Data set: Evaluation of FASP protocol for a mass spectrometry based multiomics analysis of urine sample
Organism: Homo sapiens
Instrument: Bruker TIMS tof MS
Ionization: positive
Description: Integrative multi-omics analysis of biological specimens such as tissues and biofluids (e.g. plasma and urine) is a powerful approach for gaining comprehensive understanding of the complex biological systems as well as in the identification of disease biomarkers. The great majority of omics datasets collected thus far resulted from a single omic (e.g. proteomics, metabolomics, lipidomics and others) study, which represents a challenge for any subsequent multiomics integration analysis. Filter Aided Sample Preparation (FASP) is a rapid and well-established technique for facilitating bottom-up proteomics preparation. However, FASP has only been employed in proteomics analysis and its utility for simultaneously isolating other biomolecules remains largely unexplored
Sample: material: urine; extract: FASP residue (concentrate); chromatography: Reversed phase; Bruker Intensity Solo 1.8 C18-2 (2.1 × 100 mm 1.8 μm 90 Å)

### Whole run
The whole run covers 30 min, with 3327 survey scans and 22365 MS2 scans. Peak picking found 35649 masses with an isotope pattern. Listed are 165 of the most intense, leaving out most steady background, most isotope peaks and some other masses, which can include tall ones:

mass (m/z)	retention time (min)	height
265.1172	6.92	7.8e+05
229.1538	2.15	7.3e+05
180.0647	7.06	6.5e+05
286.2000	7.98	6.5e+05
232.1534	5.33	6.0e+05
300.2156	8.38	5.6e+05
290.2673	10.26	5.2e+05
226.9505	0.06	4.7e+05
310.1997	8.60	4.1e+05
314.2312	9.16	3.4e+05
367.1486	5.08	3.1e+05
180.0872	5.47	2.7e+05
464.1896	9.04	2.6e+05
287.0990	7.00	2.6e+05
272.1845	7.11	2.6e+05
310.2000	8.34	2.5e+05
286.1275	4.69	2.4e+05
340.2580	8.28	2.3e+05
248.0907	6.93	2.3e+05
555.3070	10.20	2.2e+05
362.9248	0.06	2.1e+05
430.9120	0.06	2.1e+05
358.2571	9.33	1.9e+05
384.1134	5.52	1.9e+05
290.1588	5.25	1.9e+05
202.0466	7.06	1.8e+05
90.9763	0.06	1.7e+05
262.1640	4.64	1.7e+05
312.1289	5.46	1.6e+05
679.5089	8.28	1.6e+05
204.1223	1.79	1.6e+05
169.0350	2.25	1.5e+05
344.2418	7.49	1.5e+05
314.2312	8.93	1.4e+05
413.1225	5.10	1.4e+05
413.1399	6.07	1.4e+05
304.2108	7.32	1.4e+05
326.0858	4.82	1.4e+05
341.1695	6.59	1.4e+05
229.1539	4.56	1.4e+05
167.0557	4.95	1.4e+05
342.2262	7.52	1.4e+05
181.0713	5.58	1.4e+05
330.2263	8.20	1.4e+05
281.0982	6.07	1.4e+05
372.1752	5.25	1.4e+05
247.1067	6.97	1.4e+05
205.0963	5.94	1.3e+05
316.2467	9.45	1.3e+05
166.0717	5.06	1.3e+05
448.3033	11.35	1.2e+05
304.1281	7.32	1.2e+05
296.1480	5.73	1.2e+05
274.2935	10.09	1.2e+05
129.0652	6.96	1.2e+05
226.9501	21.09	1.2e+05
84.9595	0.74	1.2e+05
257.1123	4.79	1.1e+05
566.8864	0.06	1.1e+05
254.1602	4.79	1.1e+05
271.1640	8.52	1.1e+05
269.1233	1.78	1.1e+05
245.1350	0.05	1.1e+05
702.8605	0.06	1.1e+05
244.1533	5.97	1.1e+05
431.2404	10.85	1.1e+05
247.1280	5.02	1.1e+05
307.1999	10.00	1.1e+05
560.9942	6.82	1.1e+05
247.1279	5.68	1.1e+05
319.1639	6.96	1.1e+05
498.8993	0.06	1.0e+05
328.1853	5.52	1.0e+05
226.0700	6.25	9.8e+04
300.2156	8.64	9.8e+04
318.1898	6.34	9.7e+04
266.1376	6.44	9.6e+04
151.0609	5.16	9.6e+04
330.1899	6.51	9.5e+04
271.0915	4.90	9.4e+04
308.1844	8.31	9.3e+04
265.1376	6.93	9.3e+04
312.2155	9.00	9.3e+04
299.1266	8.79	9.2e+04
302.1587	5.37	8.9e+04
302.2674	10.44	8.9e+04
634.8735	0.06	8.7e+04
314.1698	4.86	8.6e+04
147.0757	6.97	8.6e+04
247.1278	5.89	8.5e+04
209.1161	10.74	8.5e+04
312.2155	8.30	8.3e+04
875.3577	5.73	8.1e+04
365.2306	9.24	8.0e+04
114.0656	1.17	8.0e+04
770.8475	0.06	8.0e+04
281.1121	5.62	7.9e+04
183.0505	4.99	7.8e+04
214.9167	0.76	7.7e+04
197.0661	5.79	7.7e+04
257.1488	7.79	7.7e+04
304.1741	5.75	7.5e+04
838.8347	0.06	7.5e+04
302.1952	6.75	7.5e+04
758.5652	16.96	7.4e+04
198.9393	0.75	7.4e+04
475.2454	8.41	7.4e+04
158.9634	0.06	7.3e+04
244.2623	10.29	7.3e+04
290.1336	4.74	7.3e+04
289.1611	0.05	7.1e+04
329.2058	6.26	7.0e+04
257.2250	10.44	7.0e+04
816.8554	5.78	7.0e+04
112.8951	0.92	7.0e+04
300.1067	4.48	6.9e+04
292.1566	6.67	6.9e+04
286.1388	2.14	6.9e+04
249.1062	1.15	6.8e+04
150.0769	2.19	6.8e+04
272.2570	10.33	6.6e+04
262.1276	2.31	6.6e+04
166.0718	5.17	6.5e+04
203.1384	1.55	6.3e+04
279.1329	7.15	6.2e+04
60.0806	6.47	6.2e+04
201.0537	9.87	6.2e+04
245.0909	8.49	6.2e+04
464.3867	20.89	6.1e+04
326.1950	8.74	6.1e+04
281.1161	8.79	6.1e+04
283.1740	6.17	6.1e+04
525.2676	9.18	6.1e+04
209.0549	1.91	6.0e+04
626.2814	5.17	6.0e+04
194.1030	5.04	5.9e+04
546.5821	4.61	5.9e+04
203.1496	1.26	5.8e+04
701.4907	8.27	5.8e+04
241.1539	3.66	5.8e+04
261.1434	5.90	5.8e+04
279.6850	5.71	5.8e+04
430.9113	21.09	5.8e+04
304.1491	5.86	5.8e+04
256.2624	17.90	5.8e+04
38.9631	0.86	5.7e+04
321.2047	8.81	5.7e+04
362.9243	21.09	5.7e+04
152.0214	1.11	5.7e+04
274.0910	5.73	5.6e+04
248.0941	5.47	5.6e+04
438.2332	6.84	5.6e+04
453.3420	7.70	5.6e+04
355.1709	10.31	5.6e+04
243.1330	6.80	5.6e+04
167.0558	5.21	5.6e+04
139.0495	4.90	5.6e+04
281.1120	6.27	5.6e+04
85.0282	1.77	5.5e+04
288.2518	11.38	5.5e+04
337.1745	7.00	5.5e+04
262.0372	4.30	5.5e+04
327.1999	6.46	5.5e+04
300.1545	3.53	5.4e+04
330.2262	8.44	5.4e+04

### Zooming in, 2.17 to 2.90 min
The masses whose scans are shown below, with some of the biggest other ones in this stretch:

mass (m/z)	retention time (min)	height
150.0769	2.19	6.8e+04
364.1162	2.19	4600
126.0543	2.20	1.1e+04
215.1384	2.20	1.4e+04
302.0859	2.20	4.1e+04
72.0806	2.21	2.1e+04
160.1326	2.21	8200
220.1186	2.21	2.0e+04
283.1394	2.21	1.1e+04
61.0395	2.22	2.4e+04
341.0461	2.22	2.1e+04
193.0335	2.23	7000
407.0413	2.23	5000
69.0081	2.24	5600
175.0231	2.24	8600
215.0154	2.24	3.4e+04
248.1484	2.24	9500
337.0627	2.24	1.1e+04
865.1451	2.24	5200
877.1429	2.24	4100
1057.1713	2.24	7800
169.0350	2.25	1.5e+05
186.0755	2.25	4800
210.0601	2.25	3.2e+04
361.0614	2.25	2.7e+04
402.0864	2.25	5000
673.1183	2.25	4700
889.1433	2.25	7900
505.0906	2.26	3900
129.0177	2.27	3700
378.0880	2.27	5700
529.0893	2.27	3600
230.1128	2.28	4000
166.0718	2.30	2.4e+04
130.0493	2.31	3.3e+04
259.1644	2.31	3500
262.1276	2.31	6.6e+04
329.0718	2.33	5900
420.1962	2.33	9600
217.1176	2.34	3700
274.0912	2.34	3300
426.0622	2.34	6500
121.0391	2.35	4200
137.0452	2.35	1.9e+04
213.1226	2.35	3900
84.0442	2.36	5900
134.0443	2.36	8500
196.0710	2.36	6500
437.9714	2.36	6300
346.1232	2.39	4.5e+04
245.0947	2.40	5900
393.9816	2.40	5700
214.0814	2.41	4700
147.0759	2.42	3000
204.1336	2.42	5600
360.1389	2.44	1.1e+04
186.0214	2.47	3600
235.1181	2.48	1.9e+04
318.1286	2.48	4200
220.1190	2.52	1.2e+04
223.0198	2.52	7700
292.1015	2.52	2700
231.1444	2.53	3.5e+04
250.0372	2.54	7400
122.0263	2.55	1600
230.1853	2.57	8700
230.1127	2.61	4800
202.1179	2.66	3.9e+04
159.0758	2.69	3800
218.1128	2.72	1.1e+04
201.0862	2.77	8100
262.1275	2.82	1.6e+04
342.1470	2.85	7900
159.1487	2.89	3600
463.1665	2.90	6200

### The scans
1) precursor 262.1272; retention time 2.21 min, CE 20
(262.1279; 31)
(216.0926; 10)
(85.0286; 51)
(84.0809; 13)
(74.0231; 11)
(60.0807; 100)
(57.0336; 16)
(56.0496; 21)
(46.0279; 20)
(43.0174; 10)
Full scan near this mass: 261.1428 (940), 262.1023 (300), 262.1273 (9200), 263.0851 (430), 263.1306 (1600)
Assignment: CAR 4:1;O2, C11H19NO6, [M+H]+; acylcarnitine by its class-specific fragments. The places of the oxygens and of any double bond are not determined.
Assigned peaks: 43.0174 = C2H3O+; 46.0279 = CH4NO+; 56.0496 = C3H6N+; 57.0336 = C3H5O+; 60.0807 = C3H10N+; 74.0231 = C2H4NO2+ (C9H16O4 lost); 84.0809 = C5H10N+ (C6H10O6 lost); 85.0286 = C4H5O2+ (C7H15NO4 lost); 262.1279 = C11H20NO6+ precursor

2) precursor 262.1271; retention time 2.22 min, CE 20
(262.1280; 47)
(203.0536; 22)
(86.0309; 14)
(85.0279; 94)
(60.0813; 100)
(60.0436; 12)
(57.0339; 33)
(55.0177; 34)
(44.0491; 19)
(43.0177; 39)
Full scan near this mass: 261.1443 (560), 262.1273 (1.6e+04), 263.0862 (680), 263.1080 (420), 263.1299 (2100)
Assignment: [M+H]+ of CAR 4:1;O2, C11H19NO6 (rule-based lipid annotation).
Assigned peaks: 43.0177 = C2H3O+; 44.0491 = C2H6N+; 55.0177 = C3H3O+; 57.0339 = C3H5O+; 60.0436 = C2H6NO+; 60.0813 = C3H10N+; 85.0279 = C4H5O2+ (C7H15NO4 lost); 203.0536 = C8H11O6+ (C3H9N lost); 262.1280 = C11H20NO6+ precursor

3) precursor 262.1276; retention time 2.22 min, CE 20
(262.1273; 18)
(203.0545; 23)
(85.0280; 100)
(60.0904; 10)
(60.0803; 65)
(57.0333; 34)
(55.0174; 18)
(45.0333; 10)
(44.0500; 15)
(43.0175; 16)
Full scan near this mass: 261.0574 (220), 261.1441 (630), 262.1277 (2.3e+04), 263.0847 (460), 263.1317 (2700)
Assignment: Fragments are those of a acylcarnitine. Mass fits CAR 4:1;O2, C11H19NO6, as [M+H]+. The places of the oxygens and of any double bond are not determined.
Assigned peaks: 43.0175 = C2H3O+; 44.0500 = C2H6N+; 45.0333 = C2H5O+; 55.0174 = C3H3O+; 57.0333 = C3H5O+; 60.0803 = C3H10N+; 85.0280 = C4H5O2+ (C7H15NO4 lost); 203.0545 = C8H11O6+ (C3H9N lost); 262.1273 = C11H20NO6+ precursor

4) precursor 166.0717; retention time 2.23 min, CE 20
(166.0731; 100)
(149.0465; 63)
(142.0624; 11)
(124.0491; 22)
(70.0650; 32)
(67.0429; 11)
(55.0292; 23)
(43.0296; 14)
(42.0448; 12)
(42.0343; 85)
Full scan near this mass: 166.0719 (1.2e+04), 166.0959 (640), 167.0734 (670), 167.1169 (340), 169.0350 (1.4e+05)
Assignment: Likely formula C6H7N5O ([M+H]+, ion C6H8N5O+). Class: Imidazopyrimidines.
Assigned peaks: 42.0343 = C2H4N+ (C4H4N4O lost); 55.0292 = C2H3N2+ (C4H5N3O lost); 70.0650 = C4H8N+ (C2N4O lost); 124.0491 = C5H6N3O+ (CH2N2 lost); 166.0731 = C6H8N5O+ precursor
Chance of each structure for C6H7N5O [M+H]+: 21% 7-MeG, Cn1cnc2nc(N)nc(O)c21; 14% 9-Methylguanine, Cn1cnc2c(O)nc(N)nc21; 65% none of these

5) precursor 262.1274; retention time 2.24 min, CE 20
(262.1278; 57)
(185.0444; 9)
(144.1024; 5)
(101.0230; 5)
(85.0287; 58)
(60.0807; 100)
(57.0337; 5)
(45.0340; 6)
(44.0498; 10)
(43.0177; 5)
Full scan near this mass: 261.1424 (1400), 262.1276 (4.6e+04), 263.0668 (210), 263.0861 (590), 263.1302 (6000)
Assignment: Fragments are those of a acylcarnitine. Mass fits CAR 4:1;O2, C11H19NO6, as [M+H]+. The places of the oxygens and of any double bond are not determined.
Assigned peaks: 43.0177 = C2H3O+; 44.0498 = C2H6N+; 45.0340 = C2H5O+; 57.0337 = C3H5O+; 60.0807 = C3H10N+; 85.0287 = C4H5O2+ (C7H15NO4 lost); 101.0230 = C4H5O3+ (C7H15NO3 lost); 185.0444 = C8H9O5+; 262.1278 = C11H20NO6+ precursor

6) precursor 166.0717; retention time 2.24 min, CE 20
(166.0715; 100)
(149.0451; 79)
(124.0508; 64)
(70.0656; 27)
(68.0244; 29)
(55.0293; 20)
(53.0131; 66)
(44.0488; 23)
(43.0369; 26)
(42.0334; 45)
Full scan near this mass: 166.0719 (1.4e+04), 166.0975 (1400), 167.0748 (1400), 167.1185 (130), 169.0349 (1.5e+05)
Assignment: Likely formula C6H7N5O ([M+H]+, ion C6H8N5O+). Class: Imidazopyrimidines.
Assigned peaks: 42.0334 = C2H4N+ (C4H4N4O lost); 44.0488 = C2H6N+ (C4H2N4O lost); 53.0131 = C2HN2+ (C4H7N3O lost); 55.0293 = C2H3N2+ (C4H5N3O lost); 70.0656 = C4H8N+ (C2N4O lost); 124.0508 = C5H6N3O+ (CH2N2 lost); 149.0451 = C6H5N4O+ (NH3 lost); 166.0715 = C6H8N5O+ precursor
Chance of each structure for C6H7N5O [M+H]+: 21% 7-MeG, Cn1cnc2nc(N)nc(O)c21; 14% 9-Methylguanine, Cn1cnc2c(O)nc(N)nc21; 65% none of these

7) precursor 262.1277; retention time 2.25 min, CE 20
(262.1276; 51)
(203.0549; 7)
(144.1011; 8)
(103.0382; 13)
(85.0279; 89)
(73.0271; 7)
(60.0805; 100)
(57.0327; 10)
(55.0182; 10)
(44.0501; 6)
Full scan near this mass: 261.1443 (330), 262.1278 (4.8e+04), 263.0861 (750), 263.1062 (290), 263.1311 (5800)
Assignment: [M+H]+ of CAR 4:1;O2, C11H19NO6; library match, given at the level the spectrum supports. The places of the oxygens and of any double bond are not determined. Compound class: acylcarnitine.
Assigned peaks: 57.0327 = C3H5O+; 60.0805 = C3H10N+; 73.0271 = C3H5O2+ (C8H15NO4 lost); 85.0279 = C4H5O2+ (C7H15NO4 lost); 103.0382 = C4H7O3+ (C7H13NO3 lost); 144.1011 = C7H14NO2+ (C4H6O4 lost); 203.0549 = C8H11O6+ (C3H9N lost); 262.1276 = C11H20NO6+ precursor

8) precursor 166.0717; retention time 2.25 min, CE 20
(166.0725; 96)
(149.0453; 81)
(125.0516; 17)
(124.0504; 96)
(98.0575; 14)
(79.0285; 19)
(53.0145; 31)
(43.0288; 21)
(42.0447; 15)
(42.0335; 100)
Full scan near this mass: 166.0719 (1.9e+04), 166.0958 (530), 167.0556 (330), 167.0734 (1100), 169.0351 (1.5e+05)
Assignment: Composition C6H8N5O+; not identified further. Class: Imidazopyrimidines.
Assigned peaks: 42.0335 = C2H4N+ (C4H4N4O lost); 79.0285 = C4H3N2+ (C2H5N3O lost); 124.0504 = C5H6N3O+ (CH2N2 lost); 149.0453 = C6H5N4O+ (NH3 lost); 166.0725 = C6H8N5O+ precursor

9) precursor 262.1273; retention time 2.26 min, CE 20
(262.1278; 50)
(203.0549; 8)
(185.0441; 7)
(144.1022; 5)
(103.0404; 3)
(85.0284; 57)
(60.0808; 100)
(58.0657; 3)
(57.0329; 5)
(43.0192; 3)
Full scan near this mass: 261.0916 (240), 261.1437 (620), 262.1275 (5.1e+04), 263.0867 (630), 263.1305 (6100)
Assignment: Fragments are those of a acylcarnitine. Mass fits CAR 4:1;O2, C11H19NO6, as [M+H]+. Only the carbons, unsaturation and extra oxygens of the chain are known.
Assigned peaks: 57.0329 = C3H5O+; 60.0808 = C3H10N+; 85.0284 = C4H5O2+ (C7H15NO4 lost); 144.1022 = C7H14NO2+ (C4H6O4 lost); 185.0441 = C8H9O5+; 203.0549 = C8H11O6+ (C3H9N lost); 262.1278 = C11H20NO6+ precursor

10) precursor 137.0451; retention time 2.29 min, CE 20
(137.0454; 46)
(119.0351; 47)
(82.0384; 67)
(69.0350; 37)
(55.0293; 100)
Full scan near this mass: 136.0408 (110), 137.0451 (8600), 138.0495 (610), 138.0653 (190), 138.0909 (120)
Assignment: Likely formula C5H4N4O ([M+H]+, ion C5H5N4O+).
Assigned peaks: 55.0293 = C2H3N2+ (C3H2N2O lost); 119.0351 = C5H3N4+ (H2O lost); 137.0454 = C5H5N4O+ precursor
Chance of each structure for C5H4N4O [M+H]+: 32% Hypoxanthine, Oc1ncnc2nc[nH]c12; 13% Allopurinol, Oc1ncnc2n[nH]cc12; 5% 3H-pyrazolo[4,3-d]pyrimidin-7-ol, Oc1ncnc2c1N=NC2; 50% none of these

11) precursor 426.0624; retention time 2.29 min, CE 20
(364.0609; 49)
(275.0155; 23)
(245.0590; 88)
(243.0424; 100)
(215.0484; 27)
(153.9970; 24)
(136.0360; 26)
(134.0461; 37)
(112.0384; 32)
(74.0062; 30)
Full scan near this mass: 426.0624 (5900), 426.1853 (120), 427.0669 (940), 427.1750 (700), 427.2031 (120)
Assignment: Low-mass fragments fit 112.0384 C5H6NO2+.

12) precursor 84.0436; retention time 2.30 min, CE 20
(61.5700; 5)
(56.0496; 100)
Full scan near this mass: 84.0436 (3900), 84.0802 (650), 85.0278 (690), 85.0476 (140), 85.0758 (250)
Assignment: Composition C4H6NO+; not identified further. This scan alone may not settle the call.
Assigned peaks: 56.0496 = C3H6N+ (CO lost)

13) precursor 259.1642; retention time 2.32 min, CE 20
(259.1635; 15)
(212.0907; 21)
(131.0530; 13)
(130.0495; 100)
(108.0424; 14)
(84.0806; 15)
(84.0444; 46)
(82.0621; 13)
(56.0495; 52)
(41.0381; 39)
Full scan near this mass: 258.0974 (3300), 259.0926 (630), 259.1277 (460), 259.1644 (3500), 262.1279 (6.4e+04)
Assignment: Likely formula C12H22N2O4 ([M+H]+, ion C12H23N2O4+). Class: Carboxylic acids and derivatives.
Assigned peaks: 41.0381 = C3H5+; 56.0495 = C3H6N+; 84.0444 = C4H6NO+ (C8H17NO3 lost); 84.0806 = C5H10N+ (C7H13NO4 lost); 130.0495 = C5H8NO3+ (C7H15NO lost); 259.1635 = C12H23N2O4+ precursor
Chance of each structure for C12H22N2O4 [M+H]+: 10% Gln-C7:0, CCCCCCC(=O)NC(CCC(N)=O)C(=O)O; 9% 4-methylhexanoylglutamine, CCC(C)CCC(=O)NC(CCC(N)=O)C(=O)O; 4% 5-amino-2-(2,4-dimethylpentanoylamino)-5-oxopentanoic acid, CC(C)CC(C)C(=O)NC(CCC(N)=O)C(=O)O; 77% none of these

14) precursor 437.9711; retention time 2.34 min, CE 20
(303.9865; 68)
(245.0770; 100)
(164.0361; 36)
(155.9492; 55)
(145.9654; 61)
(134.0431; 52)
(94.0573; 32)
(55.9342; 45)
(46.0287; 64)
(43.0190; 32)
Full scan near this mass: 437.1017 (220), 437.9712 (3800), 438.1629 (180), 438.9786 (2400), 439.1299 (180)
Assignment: Unassigned.

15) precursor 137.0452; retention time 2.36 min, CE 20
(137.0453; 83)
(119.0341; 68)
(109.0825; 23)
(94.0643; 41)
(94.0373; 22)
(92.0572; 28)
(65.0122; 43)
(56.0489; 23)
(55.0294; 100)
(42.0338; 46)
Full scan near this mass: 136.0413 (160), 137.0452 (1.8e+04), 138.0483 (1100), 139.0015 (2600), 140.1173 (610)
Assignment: Likely formula C5H4N4O ([M+H]+, ion C5H5N4O+).
Assigned peaks: 42.0338 = C2H4N+ (C3HN3O lost); 55.0294 = C2H3N2+ (C3H2N2O lost); 65.0122 = C3HN2+ (C2H4N2O lost); 119.0341 = C5H3N4+ (H2O lost); 137.0453 = C5H5N4O+ precursor
Chance of each structure for C5H4N4O [M+H]+: 44% Allopurinol, Oc1ncnc2n[nH]cc12; 20% Hypoxanthine, Oc1ncnc2nc[nH]c12; 12% 1H-imidazo[4,5-d][1,2,6]oxadiazepine, C1=NOC=Nc2nc[nH]c21; 24% none of these

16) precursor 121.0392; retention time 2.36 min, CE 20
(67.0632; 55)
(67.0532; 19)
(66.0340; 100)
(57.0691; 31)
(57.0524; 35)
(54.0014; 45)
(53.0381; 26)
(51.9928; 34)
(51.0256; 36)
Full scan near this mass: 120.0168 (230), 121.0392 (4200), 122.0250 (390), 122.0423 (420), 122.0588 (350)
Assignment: Best ion formula, uncertain: C6H5N2O+. Possibly formed in the source. Some main peaks are unassigned, so the spectrum may be mixed.

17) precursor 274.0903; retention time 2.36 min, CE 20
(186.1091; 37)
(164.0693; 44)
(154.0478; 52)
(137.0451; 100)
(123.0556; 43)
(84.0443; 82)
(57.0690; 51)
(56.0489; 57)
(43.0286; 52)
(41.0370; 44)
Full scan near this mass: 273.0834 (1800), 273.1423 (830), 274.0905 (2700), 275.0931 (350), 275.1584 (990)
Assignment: Best ion formula, uncertain: C11H16NO7+. This scan alone may not settle the call.

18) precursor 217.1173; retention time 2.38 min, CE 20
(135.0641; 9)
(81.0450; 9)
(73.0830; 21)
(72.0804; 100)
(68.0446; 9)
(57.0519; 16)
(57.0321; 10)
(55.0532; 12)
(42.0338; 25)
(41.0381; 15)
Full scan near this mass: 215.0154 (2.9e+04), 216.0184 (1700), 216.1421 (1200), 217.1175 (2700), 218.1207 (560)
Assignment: Composition C9H17N2O4+; not identified further.
Assigned peaks: 41.0381 = C3H5+ (C6H12N2O4 lost); 42.0338 = C2H4N+ (C7H13NO4 lost); 55.0532 = C4H7+ (C5H10N2O4 lost); 72.0804 = C4H10N+ (C5H7NO4 lost); 81.0450 = C4H5N2+ (C5H12O4 lost); 135.0641 = C5H11O4+ (C4H6N2 lost)

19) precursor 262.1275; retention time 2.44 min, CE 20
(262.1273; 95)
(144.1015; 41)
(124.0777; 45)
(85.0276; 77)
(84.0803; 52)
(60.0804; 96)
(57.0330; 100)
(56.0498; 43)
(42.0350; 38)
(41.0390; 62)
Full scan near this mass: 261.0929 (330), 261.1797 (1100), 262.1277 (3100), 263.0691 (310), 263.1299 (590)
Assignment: CAR 4:1;O2, C11H19NO6, [M+H]+; acylcarnitine by its class-specific fragments.
Assigned peaks: 41.0390 = C3H5+; 56.0498 = C3H6N+; 57.0330 = C3H5O+; 60.0804 = C3H10N+; 84.0803 = C5H10N+ (C6H10O6 lost); 85.0276 = C4H5O2+ (C7H15NO4 lost); 144.1015 = C7H14NO2+ (C4H6O4 lost); 262.1273 = C11H20NO6+ precursor

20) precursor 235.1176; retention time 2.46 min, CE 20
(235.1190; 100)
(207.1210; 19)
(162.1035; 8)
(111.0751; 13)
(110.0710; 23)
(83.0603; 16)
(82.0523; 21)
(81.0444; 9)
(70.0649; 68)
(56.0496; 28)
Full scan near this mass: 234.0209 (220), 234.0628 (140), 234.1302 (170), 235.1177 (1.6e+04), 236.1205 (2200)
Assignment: Level 3: C11H14N4O2 | [M+H]+ | Cyclo(his-pro) or isomer | O=C1NC(Cc2cnc[nH]2)C(=O)N2CCCC12. Class: Organic acids and derivatives / Carboxylic acids and derivatives.
Assigned peaks: 56.0496 = C3H6N+ (C8H9N3O2 lost); 70.0649 = C4H8N+ (C7H7N3O2 lost); 81.0444 = C4H5N2+ (C7H10N2O2 lost); 83.0603 = C4H7N2+ (C7H8N2O2 lost); 110.0710 = C5H8N3+ (C6H7NO2 lost); 235.1190 = C11H15N4O2+ precursor

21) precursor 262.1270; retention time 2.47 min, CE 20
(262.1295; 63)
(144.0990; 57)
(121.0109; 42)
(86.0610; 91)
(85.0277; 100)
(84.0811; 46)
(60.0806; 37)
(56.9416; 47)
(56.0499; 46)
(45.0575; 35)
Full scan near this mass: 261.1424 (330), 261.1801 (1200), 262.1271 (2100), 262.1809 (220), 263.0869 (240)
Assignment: CAR 4:1;O2, C11H19NO6, [M+H]+; acylcarnitine by its class-specific fragments. Only the carbons, unsaturation and extra oxygens of the chain are known.
Assigned peaks: 56.0499 = C3H6N+; 60.0806 = C3H10N+; 84.0811 = C5H10N+ (C6H10O6 lost); 85.0277 = C4H5O2+ (C7H15NO4 lost); 262.1295 = C11H20NO6+ precursor

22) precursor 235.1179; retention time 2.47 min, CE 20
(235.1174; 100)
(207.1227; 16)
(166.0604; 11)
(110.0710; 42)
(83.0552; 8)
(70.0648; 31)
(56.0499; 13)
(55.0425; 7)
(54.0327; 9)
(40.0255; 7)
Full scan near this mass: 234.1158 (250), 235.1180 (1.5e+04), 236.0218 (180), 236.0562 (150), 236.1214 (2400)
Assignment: Tentatively Cyclo(his-pro), O=C1C(Cc2cnc[nH]2)N=C(O)C2CCCN12 (C11H14N4O2, [M+H]+). Class: Carboxylic acids and derivatives.
Assigned peaks: 54.0327 = C3H4N+ (C8H11N3O2 lost); 56.0499 = C3H6N+ (C8H9N3O2 lost); 70.0648 = C4H8N+ (C7H7N3O2 lost); 110.0710 = C5H8N3+ (C6H7NO2 lost); 166.0604 = C7H8N3O2+ (C4H7N lost); 207.1227 = C10H15N4O+ (CO lost); 235.1174 = C11H15N4O2+ precursor
Chance of each structure for C11H14N4O2 [M+H]+: 62% Cyclo(his-pro), O=C1C(Cc2cnc[nH]2)N=C(O)C2CCCN12; 38% none of these

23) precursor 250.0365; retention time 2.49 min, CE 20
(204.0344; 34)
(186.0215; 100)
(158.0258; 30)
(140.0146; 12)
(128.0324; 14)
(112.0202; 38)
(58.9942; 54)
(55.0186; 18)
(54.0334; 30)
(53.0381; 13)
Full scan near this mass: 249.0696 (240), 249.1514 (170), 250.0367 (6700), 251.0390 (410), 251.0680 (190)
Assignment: Likely formula C8H11NO6S ([M+H]+, ion C8H12NO6S+). Class: Carboxylic acids and derivatives.
Assigned peaks: 53.0381 = C4H5+ (C4H7NO6S lost); 54.0334 = C3H4N+ (C5H8O6S lost); 55.0186 = C3H3O+ (C5H9NO5S lost); 58.9942 = C2H3S+ (C6H9NO6 lost); 112.0202 = C5H6NS+ (C3H6O6 lost); 158.0258 = C6H8NO2S+ (C2H4O4 lost); 186.0215 = C7H8NO3S+ (CH2O2 + H2O lost)

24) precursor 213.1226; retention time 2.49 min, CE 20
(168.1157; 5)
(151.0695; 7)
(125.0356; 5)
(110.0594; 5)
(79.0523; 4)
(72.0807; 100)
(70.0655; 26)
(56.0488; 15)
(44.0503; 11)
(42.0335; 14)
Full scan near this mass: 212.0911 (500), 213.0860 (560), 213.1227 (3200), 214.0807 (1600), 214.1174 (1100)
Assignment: Likely formula C10H16N2O3 ([M+H]+, ion C10H17N2O3+).
Assigned peaks: 42.0335 = C2H4N+ (C8H13NO3 lost); 44.0503 = C2H6N+ (C8H11NO3 lost); 56.0488 = C3H6N+ (C7H11NO3 lost); 70.0655 = C4H8N+ (C6H9NO3 lost); 72.0807 = C4H10N+ (C6H7NO3 lost); 110.0594 = C6H8NO+ (C4H9NO2 lost)

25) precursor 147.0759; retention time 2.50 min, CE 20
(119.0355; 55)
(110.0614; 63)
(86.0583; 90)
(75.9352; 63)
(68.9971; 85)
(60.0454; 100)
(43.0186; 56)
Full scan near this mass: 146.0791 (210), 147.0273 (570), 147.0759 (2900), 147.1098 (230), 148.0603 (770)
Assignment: Best ion formula, uncertain: C5H11N2O3+. This scan alone may not settle the call. Some main peaks are unassigned, so the spectrum may be mixed.

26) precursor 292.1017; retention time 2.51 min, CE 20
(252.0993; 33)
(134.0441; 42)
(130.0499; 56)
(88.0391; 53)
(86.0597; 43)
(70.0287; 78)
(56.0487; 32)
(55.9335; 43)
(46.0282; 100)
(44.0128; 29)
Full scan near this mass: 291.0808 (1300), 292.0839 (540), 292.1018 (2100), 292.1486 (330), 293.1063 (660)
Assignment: Neutral losses: C6H10O5 to 130.0499. Low-mass fragments fit 130.0499 C5H8NO3+, 88.0391 C3H6NO2+, 86.0597 C4H8NO+, 70.0287 C3H4NO+, 56.0487 C3H6N+.

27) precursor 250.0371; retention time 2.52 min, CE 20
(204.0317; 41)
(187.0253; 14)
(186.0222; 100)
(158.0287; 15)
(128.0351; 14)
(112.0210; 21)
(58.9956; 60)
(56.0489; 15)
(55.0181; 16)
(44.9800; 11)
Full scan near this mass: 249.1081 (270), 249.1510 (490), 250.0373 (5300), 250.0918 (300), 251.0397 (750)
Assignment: Best ion formula, uncertain: C8H12NO6S+. Class: Carboxylic acids and derivatives. This scan alone may not settle the call.
Assigned peaks: 44.9800 = CHS+; 55.0181 = C3H3O+ (C5H9NO5S lost); 56.0489 = C3H6N+ (C5H6O6S lost); 58.9956 = C2H3S+ (C6H9NO6 lost); 112.0210 = C5H6NS+ (C3H6O6 lost); 186.0222 = C7H8NO3S+ (CH2O2 + H2O lost); 204.0317 = C7H10NO4S+ (CH2O2 lost)

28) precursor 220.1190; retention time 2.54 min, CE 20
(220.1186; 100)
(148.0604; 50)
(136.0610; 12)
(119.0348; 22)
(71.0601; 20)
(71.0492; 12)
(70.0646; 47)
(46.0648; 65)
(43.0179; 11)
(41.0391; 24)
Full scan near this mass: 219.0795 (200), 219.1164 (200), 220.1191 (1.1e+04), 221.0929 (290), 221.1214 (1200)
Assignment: Low-mass fragments fit 136.0610 C5H6N5+, 119.0348 C5H3N4+, 71.0601 C3H7N2+, 71.0492 C4H7O+, 70.0646 C4H8N+, 46.0648 C2H8N+, 43.0179 C2H3O+.

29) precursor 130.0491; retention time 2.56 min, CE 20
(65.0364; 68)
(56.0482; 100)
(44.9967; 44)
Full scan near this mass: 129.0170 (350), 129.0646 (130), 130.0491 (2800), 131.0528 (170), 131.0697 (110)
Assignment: Best ion formula, uncertain: C5H8NO3+.

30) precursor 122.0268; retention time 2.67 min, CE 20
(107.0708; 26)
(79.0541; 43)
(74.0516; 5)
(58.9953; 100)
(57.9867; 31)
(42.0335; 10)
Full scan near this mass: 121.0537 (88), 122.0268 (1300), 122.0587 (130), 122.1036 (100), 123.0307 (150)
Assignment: Tentatively Cysteine, NC(CS)C(=O)O (C3H7NO2S, [M+H]+).
Assigned peaks: 42.0335 = C2H4N+ (CH4O2S lost); 58.9953 = C2H3S+ (CH5NO2 lost)
Chance of each structure for C3H7NO2S [M+H]+: 56% Cysteine, NC(CS)C(=O)O; 44% none of these

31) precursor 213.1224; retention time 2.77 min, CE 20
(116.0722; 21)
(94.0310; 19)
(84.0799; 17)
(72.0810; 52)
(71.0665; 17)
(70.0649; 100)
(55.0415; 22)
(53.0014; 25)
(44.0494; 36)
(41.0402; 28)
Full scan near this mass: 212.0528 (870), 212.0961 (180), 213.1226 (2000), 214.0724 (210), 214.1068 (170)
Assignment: Best ion formula, uncertain: C10H17N2O3+. Class: Carboxylic acids and derivatives.
Assigned peaks: 44.0494 = C2H6N+ (C8H11NO3 lost); 53.0014 = C3HO+ (C7H16N2O2 lost); 70.0649 = C4H8N+ (C6H9NO3 lost); 72.0810 = C4H10N+ (C6H7NO3 lost); 84.0799 = C5H10N+ (C5H7NO3 lost)

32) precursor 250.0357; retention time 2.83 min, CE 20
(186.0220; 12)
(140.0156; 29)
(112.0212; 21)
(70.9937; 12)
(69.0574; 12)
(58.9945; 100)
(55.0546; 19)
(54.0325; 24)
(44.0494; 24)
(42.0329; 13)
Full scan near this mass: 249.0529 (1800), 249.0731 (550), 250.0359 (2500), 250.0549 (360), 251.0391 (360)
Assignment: Best ion formula, uncertain: C8H12NO6S+. This scan alone may not settle the call.
Assigned peaks: 42.0329 = C2H4N+; 44.0494 = C2H6N+; 55.0546 = C4H7+ (C4H5NO6S lost); 58.9945 = C2H3S+ (C6H9NO6 lost); 112.0212 = C5H6NS+ (C3H6O6 lost); 140.0156 = C6H6NOS+ (C2H6O5 lost); 186.0220 = C7H8NO3S+ (CH2O2 + H2O lost)

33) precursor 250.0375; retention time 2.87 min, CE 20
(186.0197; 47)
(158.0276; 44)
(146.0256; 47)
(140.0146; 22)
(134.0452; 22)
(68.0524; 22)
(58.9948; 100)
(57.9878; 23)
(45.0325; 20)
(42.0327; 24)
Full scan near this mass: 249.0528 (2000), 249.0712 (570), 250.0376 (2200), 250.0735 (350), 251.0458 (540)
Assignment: Best ion formula, uncertain: C8H12NO6S+. This scan alone may not settle the call.
Assigned peaks: 42.0327 = C2H4N+; 45.0325 = C2H5O+; 58.9948 = C2H3S+ (C6H9NO6 lost); 134.0452 = C4H8NO4+ (C4H4O2S lost); 146.0256 = C5H8NO2S+ (C3H4O4 lost)

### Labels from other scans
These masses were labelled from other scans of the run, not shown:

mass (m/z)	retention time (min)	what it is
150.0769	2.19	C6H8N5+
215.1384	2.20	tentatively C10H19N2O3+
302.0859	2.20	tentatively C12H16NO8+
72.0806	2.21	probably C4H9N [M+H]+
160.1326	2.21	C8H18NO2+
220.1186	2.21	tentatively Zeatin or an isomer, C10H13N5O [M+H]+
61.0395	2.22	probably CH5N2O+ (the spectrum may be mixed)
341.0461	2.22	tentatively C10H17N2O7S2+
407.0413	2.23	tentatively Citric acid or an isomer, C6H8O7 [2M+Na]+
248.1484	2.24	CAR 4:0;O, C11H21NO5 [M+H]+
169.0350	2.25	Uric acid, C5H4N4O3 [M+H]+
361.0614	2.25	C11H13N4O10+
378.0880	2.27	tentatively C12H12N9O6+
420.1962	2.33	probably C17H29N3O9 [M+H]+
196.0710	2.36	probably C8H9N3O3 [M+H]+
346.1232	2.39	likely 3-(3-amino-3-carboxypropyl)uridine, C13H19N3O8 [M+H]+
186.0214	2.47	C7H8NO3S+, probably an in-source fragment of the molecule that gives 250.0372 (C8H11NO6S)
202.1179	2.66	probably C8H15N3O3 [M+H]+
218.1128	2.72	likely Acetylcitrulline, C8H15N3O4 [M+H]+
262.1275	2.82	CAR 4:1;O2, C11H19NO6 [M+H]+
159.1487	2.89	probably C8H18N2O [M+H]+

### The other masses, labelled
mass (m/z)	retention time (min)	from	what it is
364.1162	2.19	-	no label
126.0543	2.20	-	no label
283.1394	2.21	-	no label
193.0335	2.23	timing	probably [M+H]+ of the molecule that gives 407.0413 (tentatively Citric acid or an isomer)
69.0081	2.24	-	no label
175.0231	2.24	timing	probably [M+H-H2O]+ of the molecule that gives 407.0413 (tentatively Citric acid or an isomer)
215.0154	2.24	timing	probably [M+Na]+ of the molecule that gives 407.0413 (tentatively Citric acid or an isomer)
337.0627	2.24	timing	probably [2M+H]+ of the molecule that gives 169.0350 (Uric acid)
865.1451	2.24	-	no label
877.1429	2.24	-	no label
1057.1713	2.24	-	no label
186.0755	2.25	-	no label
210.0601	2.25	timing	probably [M+NH4]+ of the molecule that gives 407.0413 (tentatively Citric acid or an isomer)
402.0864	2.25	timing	probably [2M+NH4]+ of the molecule that gives 407.0413 (tentatively Citric acid or an isomer)
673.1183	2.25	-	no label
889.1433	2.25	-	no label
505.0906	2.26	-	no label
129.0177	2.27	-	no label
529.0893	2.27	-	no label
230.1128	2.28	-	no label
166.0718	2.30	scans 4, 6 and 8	probably C6H7N5O [M+H]+
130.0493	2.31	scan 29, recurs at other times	tentatively C5H8NO3+ (perhaps background, or a peak's tail)
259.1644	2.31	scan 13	probably C12H22N2O4 [M+H]+
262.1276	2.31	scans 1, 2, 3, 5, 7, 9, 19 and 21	CAR 4:1;O2, C11H19NO6 [M+H]+
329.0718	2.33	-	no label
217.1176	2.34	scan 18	C9H17N2O4+
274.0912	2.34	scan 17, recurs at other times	tentatively C11H16NO7+ (perhaps background, or a peak's tail)
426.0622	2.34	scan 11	no label
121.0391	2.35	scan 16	tentatively C6H5N2O+ (the spectrum may be mixed)
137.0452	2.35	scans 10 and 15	probably C5H4N4O [M+H]+
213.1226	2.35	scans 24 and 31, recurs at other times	probably C10H16N2O3 [M+H]+ (perhaps background, or a peak's tail)
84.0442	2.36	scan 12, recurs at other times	probably C4H6NO+ (perhaps background, or a peak's tail)
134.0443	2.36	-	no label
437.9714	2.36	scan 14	no label
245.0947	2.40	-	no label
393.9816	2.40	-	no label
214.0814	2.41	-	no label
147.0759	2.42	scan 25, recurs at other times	tentatively C5H11N2O3+ (the spectrum may be mixed) (perhaps background, or a peak's tail)
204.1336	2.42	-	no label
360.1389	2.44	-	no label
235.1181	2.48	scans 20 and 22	tentatively Cyclo(his-pro) or an isomer, C11H14N4O2 [M+H]+
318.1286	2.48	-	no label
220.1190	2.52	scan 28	no label
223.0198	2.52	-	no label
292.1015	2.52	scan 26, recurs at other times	no label (perhaps background, or a peak's tail)
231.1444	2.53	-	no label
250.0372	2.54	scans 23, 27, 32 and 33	probably C8H11NO6S [M+H]+
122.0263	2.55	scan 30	tentatively Cysteine, C3H7NO2S [M+H]+
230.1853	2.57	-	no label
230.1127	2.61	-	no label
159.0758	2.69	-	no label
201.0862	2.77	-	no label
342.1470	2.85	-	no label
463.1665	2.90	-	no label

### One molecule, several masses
- At 2.23 min, 6 masses probably come from one molecule, tentatively Citric acid or an isomer (C6H8O7): 407.0413 [2M+Na]+, 193.0335 [M+H]+, 215.0154 [M+Na]+, 210.0601 [M+NH4]+, 175.0231 [M+H-H2O]+ and 402.0864 [2M+NH4]+.
- At 2.25 min, 2 masses probably come from one molecule, Uric acid (C5H4N4O3): 169.0350 [M+H]+ and 337.0627 [2M+H]+.
- At 2.54 min, 2 masses probably come from one molecule, C8H11NO6S: 250.0372 [M+H]+ and 186.0214 fragment.